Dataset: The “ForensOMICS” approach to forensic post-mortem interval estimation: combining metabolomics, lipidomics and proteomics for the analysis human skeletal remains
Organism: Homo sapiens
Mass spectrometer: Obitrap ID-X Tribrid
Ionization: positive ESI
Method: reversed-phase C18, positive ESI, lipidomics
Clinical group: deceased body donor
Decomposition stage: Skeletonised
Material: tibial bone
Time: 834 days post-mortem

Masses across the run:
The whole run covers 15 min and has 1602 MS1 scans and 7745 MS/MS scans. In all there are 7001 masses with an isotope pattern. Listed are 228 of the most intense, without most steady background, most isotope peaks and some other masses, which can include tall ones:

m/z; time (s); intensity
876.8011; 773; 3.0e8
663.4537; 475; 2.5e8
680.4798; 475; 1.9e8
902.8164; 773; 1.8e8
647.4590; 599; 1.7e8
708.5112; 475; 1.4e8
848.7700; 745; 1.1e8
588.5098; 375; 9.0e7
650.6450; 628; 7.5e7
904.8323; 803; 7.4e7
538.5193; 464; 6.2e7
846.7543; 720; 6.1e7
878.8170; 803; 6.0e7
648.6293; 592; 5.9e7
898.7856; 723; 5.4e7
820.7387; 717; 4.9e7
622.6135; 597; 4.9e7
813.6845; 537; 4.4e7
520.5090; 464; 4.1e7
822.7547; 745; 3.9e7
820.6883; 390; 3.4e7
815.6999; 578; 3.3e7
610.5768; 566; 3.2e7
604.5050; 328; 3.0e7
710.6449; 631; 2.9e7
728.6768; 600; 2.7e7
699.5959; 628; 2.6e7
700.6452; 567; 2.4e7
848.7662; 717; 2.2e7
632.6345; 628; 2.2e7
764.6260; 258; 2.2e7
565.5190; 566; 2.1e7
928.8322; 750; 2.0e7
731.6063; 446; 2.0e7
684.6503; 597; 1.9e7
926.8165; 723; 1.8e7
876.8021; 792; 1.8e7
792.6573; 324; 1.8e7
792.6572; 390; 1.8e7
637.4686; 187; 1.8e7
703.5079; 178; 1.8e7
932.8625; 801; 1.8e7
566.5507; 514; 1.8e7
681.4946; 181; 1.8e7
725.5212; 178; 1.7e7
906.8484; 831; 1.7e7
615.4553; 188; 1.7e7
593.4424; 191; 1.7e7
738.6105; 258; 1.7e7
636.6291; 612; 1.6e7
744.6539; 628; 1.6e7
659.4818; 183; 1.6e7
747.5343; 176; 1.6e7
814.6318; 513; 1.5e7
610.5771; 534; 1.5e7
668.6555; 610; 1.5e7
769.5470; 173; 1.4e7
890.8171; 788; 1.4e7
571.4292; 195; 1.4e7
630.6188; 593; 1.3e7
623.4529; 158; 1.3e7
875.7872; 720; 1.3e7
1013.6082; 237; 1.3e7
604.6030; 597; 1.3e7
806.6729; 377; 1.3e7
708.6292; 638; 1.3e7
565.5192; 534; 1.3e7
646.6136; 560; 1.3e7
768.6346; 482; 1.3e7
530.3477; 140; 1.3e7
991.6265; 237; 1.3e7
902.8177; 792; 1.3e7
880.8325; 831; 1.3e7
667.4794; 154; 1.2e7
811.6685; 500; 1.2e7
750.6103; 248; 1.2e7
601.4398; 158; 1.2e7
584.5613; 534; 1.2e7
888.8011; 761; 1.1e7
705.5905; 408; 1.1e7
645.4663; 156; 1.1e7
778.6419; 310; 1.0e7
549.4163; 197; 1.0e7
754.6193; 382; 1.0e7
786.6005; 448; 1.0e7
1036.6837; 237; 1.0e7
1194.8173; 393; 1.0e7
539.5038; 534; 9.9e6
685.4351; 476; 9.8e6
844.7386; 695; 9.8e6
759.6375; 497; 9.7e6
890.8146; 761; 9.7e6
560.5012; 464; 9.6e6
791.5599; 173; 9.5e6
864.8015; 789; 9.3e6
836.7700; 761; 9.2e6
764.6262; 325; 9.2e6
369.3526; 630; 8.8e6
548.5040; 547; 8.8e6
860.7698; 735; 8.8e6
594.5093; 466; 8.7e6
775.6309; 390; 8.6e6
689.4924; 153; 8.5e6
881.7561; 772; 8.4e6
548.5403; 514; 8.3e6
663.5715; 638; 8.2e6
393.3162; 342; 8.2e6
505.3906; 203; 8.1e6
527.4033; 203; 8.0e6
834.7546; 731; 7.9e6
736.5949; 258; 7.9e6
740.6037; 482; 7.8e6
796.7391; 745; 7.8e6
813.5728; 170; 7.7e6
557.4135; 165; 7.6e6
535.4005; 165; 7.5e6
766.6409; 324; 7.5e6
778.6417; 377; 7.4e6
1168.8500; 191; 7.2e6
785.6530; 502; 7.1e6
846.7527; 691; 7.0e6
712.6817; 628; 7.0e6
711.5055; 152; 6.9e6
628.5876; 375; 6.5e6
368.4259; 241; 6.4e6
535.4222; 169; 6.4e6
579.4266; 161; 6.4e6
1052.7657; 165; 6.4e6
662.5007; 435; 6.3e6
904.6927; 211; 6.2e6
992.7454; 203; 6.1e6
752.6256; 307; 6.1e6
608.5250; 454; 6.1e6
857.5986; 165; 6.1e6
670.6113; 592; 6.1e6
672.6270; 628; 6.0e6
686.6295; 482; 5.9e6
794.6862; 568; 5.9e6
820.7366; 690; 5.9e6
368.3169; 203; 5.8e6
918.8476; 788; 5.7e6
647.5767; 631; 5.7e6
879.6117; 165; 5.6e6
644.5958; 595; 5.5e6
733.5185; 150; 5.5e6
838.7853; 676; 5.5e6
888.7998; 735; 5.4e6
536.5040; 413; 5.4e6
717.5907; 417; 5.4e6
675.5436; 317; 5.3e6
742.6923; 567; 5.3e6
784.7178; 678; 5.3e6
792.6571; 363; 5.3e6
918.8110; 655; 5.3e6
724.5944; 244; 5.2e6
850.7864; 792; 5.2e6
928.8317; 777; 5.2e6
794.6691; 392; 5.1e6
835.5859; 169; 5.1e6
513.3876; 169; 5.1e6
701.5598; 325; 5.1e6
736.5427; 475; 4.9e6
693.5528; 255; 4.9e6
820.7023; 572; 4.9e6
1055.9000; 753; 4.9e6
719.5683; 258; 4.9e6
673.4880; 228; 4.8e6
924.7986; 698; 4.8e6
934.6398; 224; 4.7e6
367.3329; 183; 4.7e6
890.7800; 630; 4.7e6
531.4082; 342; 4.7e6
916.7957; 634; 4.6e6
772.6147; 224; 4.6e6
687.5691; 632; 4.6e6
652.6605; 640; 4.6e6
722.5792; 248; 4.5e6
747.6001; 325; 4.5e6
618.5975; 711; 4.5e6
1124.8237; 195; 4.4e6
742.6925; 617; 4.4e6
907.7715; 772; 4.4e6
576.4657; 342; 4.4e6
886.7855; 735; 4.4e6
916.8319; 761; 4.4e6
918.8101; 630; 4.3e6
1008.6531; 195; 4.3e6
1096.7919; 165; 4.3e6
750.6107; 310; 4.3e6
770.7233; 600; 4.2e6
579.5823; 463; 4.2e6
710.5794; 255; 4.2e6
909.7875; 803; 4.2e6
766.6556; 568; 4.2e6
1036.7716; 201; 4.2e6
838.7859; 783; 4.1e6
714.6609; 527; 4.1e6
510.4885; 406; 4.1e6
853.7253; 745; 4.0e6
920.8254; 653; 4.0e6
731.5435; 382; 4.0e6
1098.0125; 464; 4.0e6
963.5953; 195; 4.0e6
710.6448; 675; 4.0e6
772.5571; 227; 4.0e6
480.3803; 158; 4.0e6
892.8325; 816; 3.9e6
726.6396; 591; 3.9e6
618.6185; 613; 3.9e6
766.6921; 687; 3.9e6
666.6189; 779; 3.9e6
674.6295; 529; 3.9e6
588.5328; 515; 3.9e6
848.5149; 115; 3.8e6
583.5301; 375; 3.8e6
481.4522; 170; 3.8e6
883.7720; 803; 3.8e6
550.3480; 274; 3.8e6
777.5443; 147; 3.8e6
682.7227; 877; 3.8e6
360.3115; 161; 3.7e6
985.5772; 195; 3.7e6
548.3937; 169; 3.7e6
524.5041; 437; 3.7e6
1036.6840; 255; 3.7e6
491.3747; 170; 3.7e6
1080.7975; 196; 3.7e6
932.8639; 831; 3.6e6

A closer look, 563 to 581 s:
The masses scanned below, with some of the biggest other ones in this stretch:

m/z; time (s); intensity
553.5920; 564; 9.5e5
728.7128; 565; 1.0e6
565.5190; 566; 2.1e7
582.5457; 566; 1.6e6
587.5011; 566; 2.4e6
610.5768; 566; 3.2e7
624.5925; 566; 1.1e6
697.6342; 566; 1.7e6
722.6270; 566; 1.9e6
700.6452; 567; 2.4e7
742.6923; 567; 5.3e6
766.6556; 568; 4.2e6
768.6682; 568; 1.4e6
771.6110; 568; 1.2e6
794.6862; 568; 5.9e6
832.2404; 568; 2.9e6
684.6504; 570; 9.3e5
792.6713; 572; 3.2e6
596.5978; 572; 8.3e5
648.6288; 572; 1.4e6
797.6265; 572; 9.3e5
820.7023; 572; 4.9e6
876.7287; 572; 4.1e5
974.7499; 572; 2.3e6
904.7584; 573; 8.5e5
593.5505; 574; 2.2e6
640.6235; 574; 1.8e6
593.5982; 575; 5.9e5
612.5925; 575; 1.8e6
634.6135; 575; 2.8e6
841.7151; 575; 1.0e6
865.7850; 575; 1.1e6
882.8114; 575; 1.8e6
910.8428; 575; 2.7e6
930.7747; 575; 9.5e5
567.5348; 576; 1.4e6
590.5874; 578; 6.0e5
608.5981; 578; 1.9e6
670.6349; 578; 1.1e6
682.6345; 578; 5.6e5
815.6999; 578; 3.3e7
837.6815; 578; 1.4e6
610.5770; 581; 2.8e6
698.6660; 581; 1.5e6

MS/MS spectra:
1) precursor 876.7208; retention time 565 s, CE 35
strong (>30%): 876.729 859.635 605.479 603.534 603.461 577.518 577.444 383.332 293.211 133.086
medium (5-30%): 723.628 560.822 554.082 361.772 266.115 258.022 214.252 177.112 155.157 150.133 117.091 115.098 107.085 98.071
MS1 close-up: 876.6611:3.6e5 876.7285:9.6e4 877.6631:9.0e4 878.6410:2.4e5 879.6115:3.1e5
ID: Small ions: 117.091 C6H13O2+, 115.098 C4H11N4+, 107.085 C8H11+, 98.071 C4H8N3+. No confident formula. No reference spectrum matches. The spectrum may be mixed.

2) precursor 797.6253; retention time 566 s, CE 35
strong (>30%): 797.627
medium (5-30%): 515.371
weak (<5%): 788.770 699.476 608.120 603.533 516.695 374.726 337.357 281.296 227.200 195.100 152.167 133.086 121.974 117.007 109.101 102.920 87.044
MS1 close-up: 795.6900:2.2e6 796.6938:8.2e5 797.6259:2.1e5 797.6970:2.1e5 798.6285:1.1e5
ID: Ion formula probably C48H86NaO7+. The spectrum may be mixed.
Peak formulas, by exact mass: 797.627 = precursor | 227.200 = C14H27O2+ | 195.100 = C9H16NaO3+ | 109.101 = C8H13+ | 87.044 = C4H7O2+

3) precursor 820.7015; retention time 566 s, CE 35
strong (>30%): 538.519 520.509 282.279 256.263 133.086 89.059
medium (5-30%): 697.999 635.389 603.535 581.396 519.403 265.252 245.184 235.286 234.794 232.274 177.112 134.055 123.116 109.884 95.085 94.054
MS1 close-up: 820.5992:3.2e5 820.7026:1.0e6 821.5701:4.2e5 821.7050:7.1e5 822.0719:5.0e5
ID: Ion formula probably C50H94NO7+. A better scan would help confirm this.
Peak formulas, by exact mass: 603.535 = C39H71O4+ | 538.519 = C34H68NO3+ | 520.509 = C34H66NO2+ | 519.403 = C32H55O5+ | 282.279 = C18H36NO+ | 265.252 = C18H33O+ | 256.263 = C16H34NO+ | 123.116 = C9H15+ | 95.085 = C7H11+

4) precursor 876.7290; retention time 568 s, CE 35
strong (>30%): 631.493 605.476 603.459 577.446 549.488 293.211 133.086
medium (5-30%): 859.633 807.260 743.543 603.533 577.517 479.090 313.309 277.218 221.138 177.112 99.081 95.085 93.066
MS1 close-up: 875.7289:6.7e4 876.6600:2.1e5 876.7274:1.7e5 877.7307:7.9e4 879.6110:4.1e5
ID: Ion formula probably C53H98NO8+. The spectrum may be mixed.
Peak formulas, by exact mass: 631.493 = C39H67O6+ | 605.476 = C37H65O6+ | 603.533 = C39H71O4+ | 603.459 = C37H63O6+ | 577.517 = C37H69O4+ | 577.446 = C35H61O6+ | 549.488 = C35H65O4+ | 313.309 = C20H41O2+ | 293.211 = C18H29O3+ | 99.081 = C6H11O+ | 95.085 = C7H11+

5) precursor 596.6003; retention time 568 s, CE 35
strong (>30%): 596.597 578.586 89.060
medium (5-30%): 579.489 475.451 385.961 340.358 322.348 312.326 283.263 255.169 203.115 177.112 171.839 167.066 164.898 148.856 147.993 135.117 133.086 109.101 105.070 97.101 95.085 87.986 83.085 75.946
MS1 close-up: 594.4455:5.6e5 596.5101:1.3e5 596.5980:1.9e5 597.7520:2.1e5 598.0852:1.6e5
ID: C38H78NO3+; most likely C38H77NO3 as [M+H]+. No structure assigned. A better scan would help confirm this.
Peak formulas, by exact mass: 596.597 = precursor | 578.586 = C38H76NO2+ loss of H2O | 340.358 = C22H46NO+ | 322.348 = C22H44N+ | 312.326 = C20H42NO+ | 283.263 = C18H35O2+ | 135.117 = C10H15+ | 109.101 = C8H13+ | 105.070 = C8H9+ | 97.101 = C7H13+ | 95.085 = C7H11+ | 83.085 = C6H11+

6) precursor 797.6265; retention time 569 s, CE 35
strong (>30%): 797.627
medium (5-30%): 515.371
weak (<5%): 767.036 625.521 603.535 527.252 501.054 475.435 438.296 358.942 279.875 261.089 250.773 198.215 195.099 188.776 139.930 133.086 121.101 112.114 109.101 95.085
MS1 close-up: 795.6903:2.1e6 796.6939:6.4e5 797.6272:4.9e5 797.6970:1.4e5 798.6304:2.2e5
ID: Ion formula probably C48H86NaO7+.
Peak formulas, by exact mass: 797.627 = precursor | 603.535 = C39H71O4+ | 475.435 = C28H59O5+ | 195.099 = C9H16NaO3+ | 121.101 = C9H13+ | 109.101 = C8H13+ | 95.085 = C7H11+

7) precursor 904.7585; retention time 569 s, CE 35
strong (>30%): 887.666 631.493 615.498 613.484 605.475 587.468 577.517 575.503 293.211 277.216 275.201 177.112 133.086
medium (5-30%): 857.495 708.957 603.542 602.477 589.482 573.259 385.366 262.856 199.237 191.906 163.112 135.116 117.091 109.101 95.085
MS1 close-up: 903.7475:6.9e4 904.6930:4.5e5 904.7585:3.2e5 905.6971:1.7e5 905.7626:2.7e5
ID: Ion formula probably C55H102NO8+. Class: Glycerolipids. A better scan would help confirm this. The spectrum may be mixed.
Peak formulas, by exact mass: 631.493 = C39H67O6+ | 615.498 = C39H67O5+ | 605.475 = C37H65O6+ | 602.477 = C37H64NO5+ | 589.482 = C37H65O5+ | 587.468 = C37H63O5+ | 577.517 = C37H69O4+ | 575.503 = C37H67O4+ | 385.366 = C24H49O3+ | 293.211 = C18H29O3+ | 277.216 = C18H29O2+ | 275.201 = C18H27O2+ | 163.112 = C11H15O+ | 135.116 = C10H15+ | 117.091 = C6H13O2+ | 109.101 = C8H13+ | 95.085 = C7H11+

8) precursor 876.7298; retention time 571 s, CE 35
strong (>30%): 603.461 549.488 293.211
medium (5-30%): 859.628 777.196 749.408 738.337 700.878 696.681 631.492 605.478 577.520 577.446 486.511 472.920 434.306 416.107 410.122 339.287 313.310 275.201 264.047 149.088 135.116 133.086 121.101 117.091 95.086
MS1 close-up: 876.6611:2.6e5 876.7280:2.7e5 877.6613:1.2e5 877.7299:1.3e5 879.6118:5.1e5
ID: Ion formula probably C53H98NO8+.
Peak formulas, by exact mass: 631.492 = C39H67O6+ | 605.478 = C37H65O6+ | 603.461 = C37H63O6+ | 577.520 = C37H69O4+ | 577.446 = C35H61O6+ | 549.488 = C35H65O4+ | 434.306 = C29H40NO2+ | 313.310 = C20H41O2+ | 293.211 = C18H29O3+ | 275.201 = C18H27O2+ | 135.116 = C10H15+ | 121.101 = C9H13+ | 117.091 = C6H13O2+ | 95.086 = C7H11+

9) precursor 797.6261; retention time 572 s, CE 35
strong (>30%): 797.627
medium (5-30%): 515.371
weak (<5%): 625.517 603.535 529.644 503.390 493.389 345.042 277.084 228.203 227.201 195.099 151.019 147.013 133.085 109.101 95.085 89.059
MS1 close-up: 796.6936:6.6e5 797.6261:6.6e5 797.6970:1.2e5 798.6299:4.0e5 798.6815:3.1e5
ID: Ion formula probably C48H86NaO7+.
Peak formulas, by exact mass: 797.627 = precursor | 603.535 = C39H71O4+ | 493.389 = C30H53O5+ | 227.201 = C14H27O2+ | 195.099 = C9H16NaO3+ | 109.101 = C8H13+ | 95.085 = C7H11+

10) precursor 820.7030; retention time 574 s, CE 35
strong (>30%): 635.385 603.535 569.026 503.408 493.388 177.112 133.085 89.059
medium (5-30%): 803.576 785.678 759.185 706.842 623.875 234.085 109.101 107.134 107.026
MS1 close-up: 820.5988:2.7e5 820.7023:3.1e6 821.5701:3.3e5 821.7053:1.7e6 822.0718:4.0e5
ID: Ion formula probably C50H94NO7+.
Peak formulas, by exact mass: 603.535 = C39H71O4+ | 503.408 = C32H55O4+ | 493.388 = C30H53O5+ | 109.101 = C8H13+

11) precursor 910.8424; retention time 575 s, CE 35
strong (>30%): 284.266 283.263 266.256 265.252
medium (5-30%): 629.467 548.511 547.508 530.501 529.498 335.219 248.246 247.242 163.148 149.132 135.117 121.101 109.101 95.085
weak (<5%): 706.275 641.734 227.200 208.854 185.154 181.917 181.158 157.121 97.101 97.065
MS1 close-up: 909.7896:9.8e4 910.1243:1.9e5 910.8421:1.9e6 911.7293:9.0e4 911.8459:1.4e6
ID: Small ions: 163.148 C12H19+, 149.132 C11H17+, 135.117 C10H15+, 121.101 C9H13+, 109.101 C8H13+, 95.085 C7H11+. No confident formula. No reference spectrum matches.

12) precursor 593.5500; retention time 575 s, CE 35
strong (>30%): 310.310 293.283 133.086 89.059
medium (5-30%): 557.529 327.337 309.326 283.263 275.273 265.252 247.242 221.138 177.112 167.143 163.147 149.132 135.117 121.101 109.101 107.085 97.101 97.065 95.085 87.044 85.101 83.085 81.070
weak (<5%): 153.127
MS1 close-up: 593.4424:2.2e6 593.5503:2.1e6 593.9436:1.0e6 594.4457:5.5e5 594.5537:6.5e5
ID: Ion formula probably C38H73O4+. The spectrum may be mixed.
Peak formulas, by exact mass: 557.529 = C38H69O2+ loss of 2 H2O | 293.283 = C20H37O+ | 283.263 = C18H35O2+ | 275.273 = C20H35+ | 265.252 = C18H33O+ | 247.242 = C18H31+ | 167.143 = C11H19O+ | 163.147 = C12H19+ | 153.127 = C10H17O+ | 149.132 = C11H17+ | 135.117 = C10H15+ | 121.101 = C9H13+ | 109.101 = C8H13+ | 107.085 = C8H11+ | 97.101 = C7H13+ | 97.065 = C6H9O+ | 95.085 = C7H11+ | 87.044 = C4H7O2+ | 85.101 = C6H13+ | 83.085 = C6H11+ | 81.070 = C6H9+

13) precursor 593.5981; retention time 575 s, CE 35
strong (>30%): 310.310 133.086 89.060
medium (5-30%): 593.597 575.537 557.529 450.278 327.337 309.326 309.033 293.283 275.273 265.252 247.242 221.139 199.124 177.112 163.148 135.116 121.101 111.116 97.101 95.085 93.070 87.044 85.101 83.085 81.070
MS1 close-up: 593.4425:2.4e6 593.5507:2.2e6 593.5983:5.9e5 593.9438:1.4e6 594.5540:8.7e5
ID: [M+H]+ of C38H76N2O2; a weak lead is CCCCCCCCCCCCCCCCCC(=O)NCCNC(=O)CCCCCCCCCCCCCCCCC or something close to it. The spectrum may be mixed.
Peak formulas, by exact mass: 593.597 = precursor | 327.337 = C20H43N2O+ | 310.310 = C20H40NO+ | 309.326 = C20H41N2+ | 293.283 = C20H37O+ | 275.273 = C20H35+ | 265.252 = C18H33O+ | 247.242 = C18H31+ | 163.148 = C12H19+ | 135.116 = C10H15+ | 121.101 = C9H13+ | 111.116 = C8H15+ | 97.101 = C7H13+ | 95.085 = C7H11+ | 93.070 = C7H9+ | 87.044 = C4H7O2+ | 85.101 = C6H13+ | 83.085 = C6H11+ | 81.070 = C6H9+

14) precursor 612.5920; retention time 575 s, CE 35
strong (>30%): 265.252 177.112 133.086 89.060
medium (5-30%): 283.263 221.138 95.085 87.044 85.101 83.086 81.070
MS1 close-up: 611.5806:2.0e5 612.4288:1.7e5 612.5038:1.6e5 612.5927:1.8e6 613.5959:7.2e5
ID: C38H78NO4+; most likely C38H74O4 as [M+NH4]+. No structure assigned.
Peak formulas, by exact mass: 283.263 = C18H35O2+ | 265.252 = C18H33O+ | 95.085 = C7H11+ | 87.044 = C4H7O2+ | 85.101 = C6H13+ | 83.086 = C6H11+ | 81.070 = C6H9+

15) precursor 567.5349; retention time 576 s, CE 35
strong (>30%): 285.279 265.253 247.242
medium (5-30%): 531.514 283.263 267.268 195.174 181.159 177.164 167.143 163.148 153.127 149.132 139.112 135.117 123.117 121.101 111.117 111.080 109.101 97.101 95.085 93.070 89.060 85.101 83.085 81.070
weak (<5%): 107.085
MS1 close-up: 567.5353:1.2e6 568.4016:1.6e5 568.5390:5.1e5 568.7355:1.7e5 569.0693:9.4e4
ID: The ion is C36H71O4+. Class: Fatty Acyls.
Peak formulas, by exact mass: 531.514 = C36H67O2+ loss of 2 H2O | 285.279 = C18H37O2+ | 283.263 = C18H35O2+ | 267.268 = C18H35O+ | 265.253 = C18H33O+ | 247.242 = C18H31+ | 195.174 = C13H23O+ | 181.159 = C12H21O+ | 177.164 = C13H21+ | 167.143 = C11H19O+ | 163.148 = C12H19+ | 153.127 = C10H17O+ | 149.132 = C11H17+ | 139.112 = C9H15O+ | 135.117 = C10H15+ | 123.117 = C9H15+ | 121.101 = C9H13+ | 111.117 = C8H15+ | 111.080 = C7H11O+ | 109.101 = C8H13+ | 107.085 = C8H11+ | 97.101 = C7H13+ | 95.085 = C7H11+ | 93.070 = C7H9+ | 85.101 = C6H13+ | 83.085 = C6H11+ | 81.070 = C6H9+

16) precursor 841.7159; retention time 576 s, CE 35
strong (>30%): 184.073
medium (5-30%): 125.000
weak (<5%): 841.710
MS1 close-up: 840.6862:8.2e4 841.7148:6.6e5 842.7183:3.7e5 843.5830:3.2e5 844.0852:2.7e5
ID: Lipid: SM 44:2;O2 (C49H97N2O6P, [M+H]+).
Peak formulas, by exact mass: 841.710 = precursor | 184.073 = C5H15NO4P+ | 125.000 = C2H6O4P+

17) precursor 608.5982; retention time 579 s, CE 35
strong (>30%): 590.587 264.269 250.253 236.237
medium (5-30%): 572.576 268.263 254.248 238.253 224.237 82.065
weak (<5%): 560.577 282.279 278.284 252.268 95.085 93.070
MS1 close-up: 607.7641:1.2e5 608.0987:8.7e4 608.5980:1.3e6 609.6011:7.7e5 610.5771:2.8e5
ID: Cer 39:1;O2, C39H77NO3, [M+H]+; ceramide by its class-specific fragments.
Peak formulas, by exact mass: 590.587 = C39H76NO2+ loss of H2O | 572.576 = C39H74NO+ loss of 2 H2O | 560.577 = C38H74NO+ loss of CH4O2 | 282.279 = C18H36NO+ | 268.263 = C17H34NO+ | 264.269 = C18H34N+ | 254.248 = C16H32NO+ | 250.253 = C17H32N+ | 238.253 = C16H32N+ | 236.237 = C16H30N+ | 224.237 = C15H30N+ | 82.065 = C5H8N+

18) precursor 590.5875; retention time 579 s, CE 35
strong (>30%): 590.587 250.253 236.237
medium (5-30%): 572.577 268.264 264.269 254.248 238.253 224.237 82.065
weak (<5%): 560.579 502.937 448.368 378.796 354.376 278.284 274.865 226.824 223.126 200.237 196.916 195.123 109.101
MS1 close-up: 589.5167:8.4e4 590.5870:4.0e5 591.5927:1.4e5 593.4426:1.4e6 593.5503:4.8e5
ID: Appears at about the same time as scan 17, and together they fit one molecule, C39H77NO3, as [M+H]+ there and [M+H-H2O]+ here. So this ion is probably C39H76NO2+.
Peak formulas, by exact mass: 590.587 = precursor | 572.577 = C39H74NO+ loss of H2O | 268.264 = C17H34NO+ | 264.269 = C18H34N+ | 254.248 = C16H32NO+ | 250.253 = C17H32N+ | 238.253 = C16H32N+ | 236.237 = C16H30N+ | 224.237 = C15H30N+ | 82.065 = C5H8N+

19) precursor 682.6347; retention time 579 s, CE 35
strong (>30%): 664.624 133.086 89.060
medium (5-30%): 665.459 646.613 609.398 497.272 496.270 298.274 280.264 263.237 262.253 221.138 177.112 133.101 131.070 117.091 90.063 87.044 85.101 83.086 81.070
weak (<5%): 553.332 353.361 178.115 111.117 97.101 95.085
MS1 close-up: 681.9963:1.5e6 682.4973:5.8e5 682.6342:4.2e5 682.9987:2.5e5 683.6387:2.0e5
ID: C42H84NO5+; most likely C42H83NO5 as [M+H]+. No structure assigned. Class: Sphingolipids.
Peak formulas, by exact mass: 664.624 = C42H82NO4+ loss of H2O | 646.613 = C42H80NO3+ loss of 2 H2O | 298.274 = C18H36NO2+ | 280.264 = C18H34NO+ | 263.237 = C18H31O+ | 262.253 = C18H32N+ | 131.070 = C6H11O3+ | 117.091 = C6H13O2+ | 111.117 = C8H15+ | 97.101 = C7H13+ | 95.085 = C7H11+ | 87.044 = C4H7O2+ | 85.101 = C6H13+ | 83.086 = C6H11+ | 81.070 = C6H9+

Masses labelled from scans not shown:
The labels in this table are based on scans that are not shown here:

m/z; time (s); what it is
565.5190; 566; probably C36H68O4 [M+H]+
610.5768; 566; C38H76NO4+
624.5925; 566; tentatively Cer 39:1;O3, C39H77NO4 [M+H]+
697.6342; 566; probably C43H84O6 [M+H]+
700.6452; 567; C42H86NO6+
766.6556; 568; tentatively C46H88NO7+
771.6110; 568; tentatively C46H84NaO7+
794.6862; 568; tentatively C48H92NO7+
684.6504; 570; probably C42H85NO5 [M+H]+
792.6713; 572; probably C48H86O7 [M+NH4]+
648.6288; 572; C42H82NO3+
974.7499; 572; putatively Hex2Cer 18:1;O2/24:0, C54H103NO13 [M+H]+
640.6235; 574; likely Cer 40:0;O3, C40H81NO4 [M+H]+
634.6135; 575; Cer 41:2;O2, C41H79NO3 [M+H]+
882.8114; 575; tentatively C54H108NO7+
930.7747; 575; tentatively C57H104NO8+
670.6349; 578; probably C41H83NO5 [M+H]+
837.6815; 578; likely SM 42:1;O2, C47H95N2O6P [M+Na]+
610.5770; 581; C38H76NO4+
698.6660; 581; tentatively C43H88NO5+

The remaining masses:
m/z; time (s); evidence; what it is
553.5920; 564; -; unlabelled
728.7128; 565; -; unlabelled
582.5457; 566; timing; probably [M+NH4]+ of the molecule that gives 565.5190 (C36H68O4)
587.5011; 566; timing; probably [M+Na]+ of the molecule that gives 565.5190 (C36H68O4)
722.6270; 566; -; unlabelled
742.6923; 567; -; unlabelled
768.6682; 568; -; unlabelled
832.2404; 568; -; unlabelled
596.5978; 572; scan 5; probably C38H77NO3 [M+H]+
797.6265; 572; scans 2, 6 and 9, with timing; probably [M+Na]+ of the molecule that gives 792.6713 (C48H86O7)
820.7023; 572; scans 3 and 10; tentatively C50H94NO7+
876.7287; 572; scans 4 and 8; tentatively C53H98NO8+ (the spectrum may be mixed)
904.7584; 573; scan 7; tentatively C55H102NO8+ (the spectrum may be mixed)
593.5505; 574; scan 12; tentatively C38H73O4+ (the spectrum may be mixed)
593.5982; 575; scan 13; tentatively CCCCCCCCCCCCCCCCCC(=O)NCCNC(=O)CCCCCCCCCCCCCCCCC or an isomer, C38H76N2O2 [M+H]+ (the spectrum may be mixed), usually a lab contaminant
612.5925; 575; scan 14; probably C38H74O4 [M+NH4]+
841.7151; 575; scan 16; SM 44:2;O2, C49H97N2O6P [M+H]+
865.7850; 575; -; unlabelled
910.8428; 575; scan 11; unlabelled
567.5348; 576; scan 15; C36H71O4+
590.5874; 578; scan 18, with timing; probably [M+H-H2O]+ of the molecule that gives 608.5981 (Cer 39:1;O2)
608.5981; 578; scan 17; Cer 39:1;O2, C39H77NO3 [M+H]+
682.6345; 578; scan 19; probably C42H83NO5 [M+H]+
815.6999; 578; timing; probably [M+H]+ of the molecule that gives 837.6815 (likely SM 42:1;O2)

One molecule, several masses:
- At 566 s, 3 masses probably come from one molecule, C36H68O4: 565.5190 [M+H]+, 587.5011 [M+Na]+ and 582.5457 [M+NH4]+.
- At 572 s, 2 masses probably come from one molecule, C48H86O7: 792.6713 [M+NH4]+ and 797.6265 [M+Na]+.
- At 578 s, 2 masses probably come from one molecule, Cer 39:1;O2 (C39H77NO3): 608.5981 [M+H]+ and 590.5874 [M+H-H2O]+.
- At 578 s, 2 masses probably come from one molecule, likely SM 42:1;O2 (C47H95N2O6P): 837.6815 [M+Na]+ and 815.6999 [M+H]+.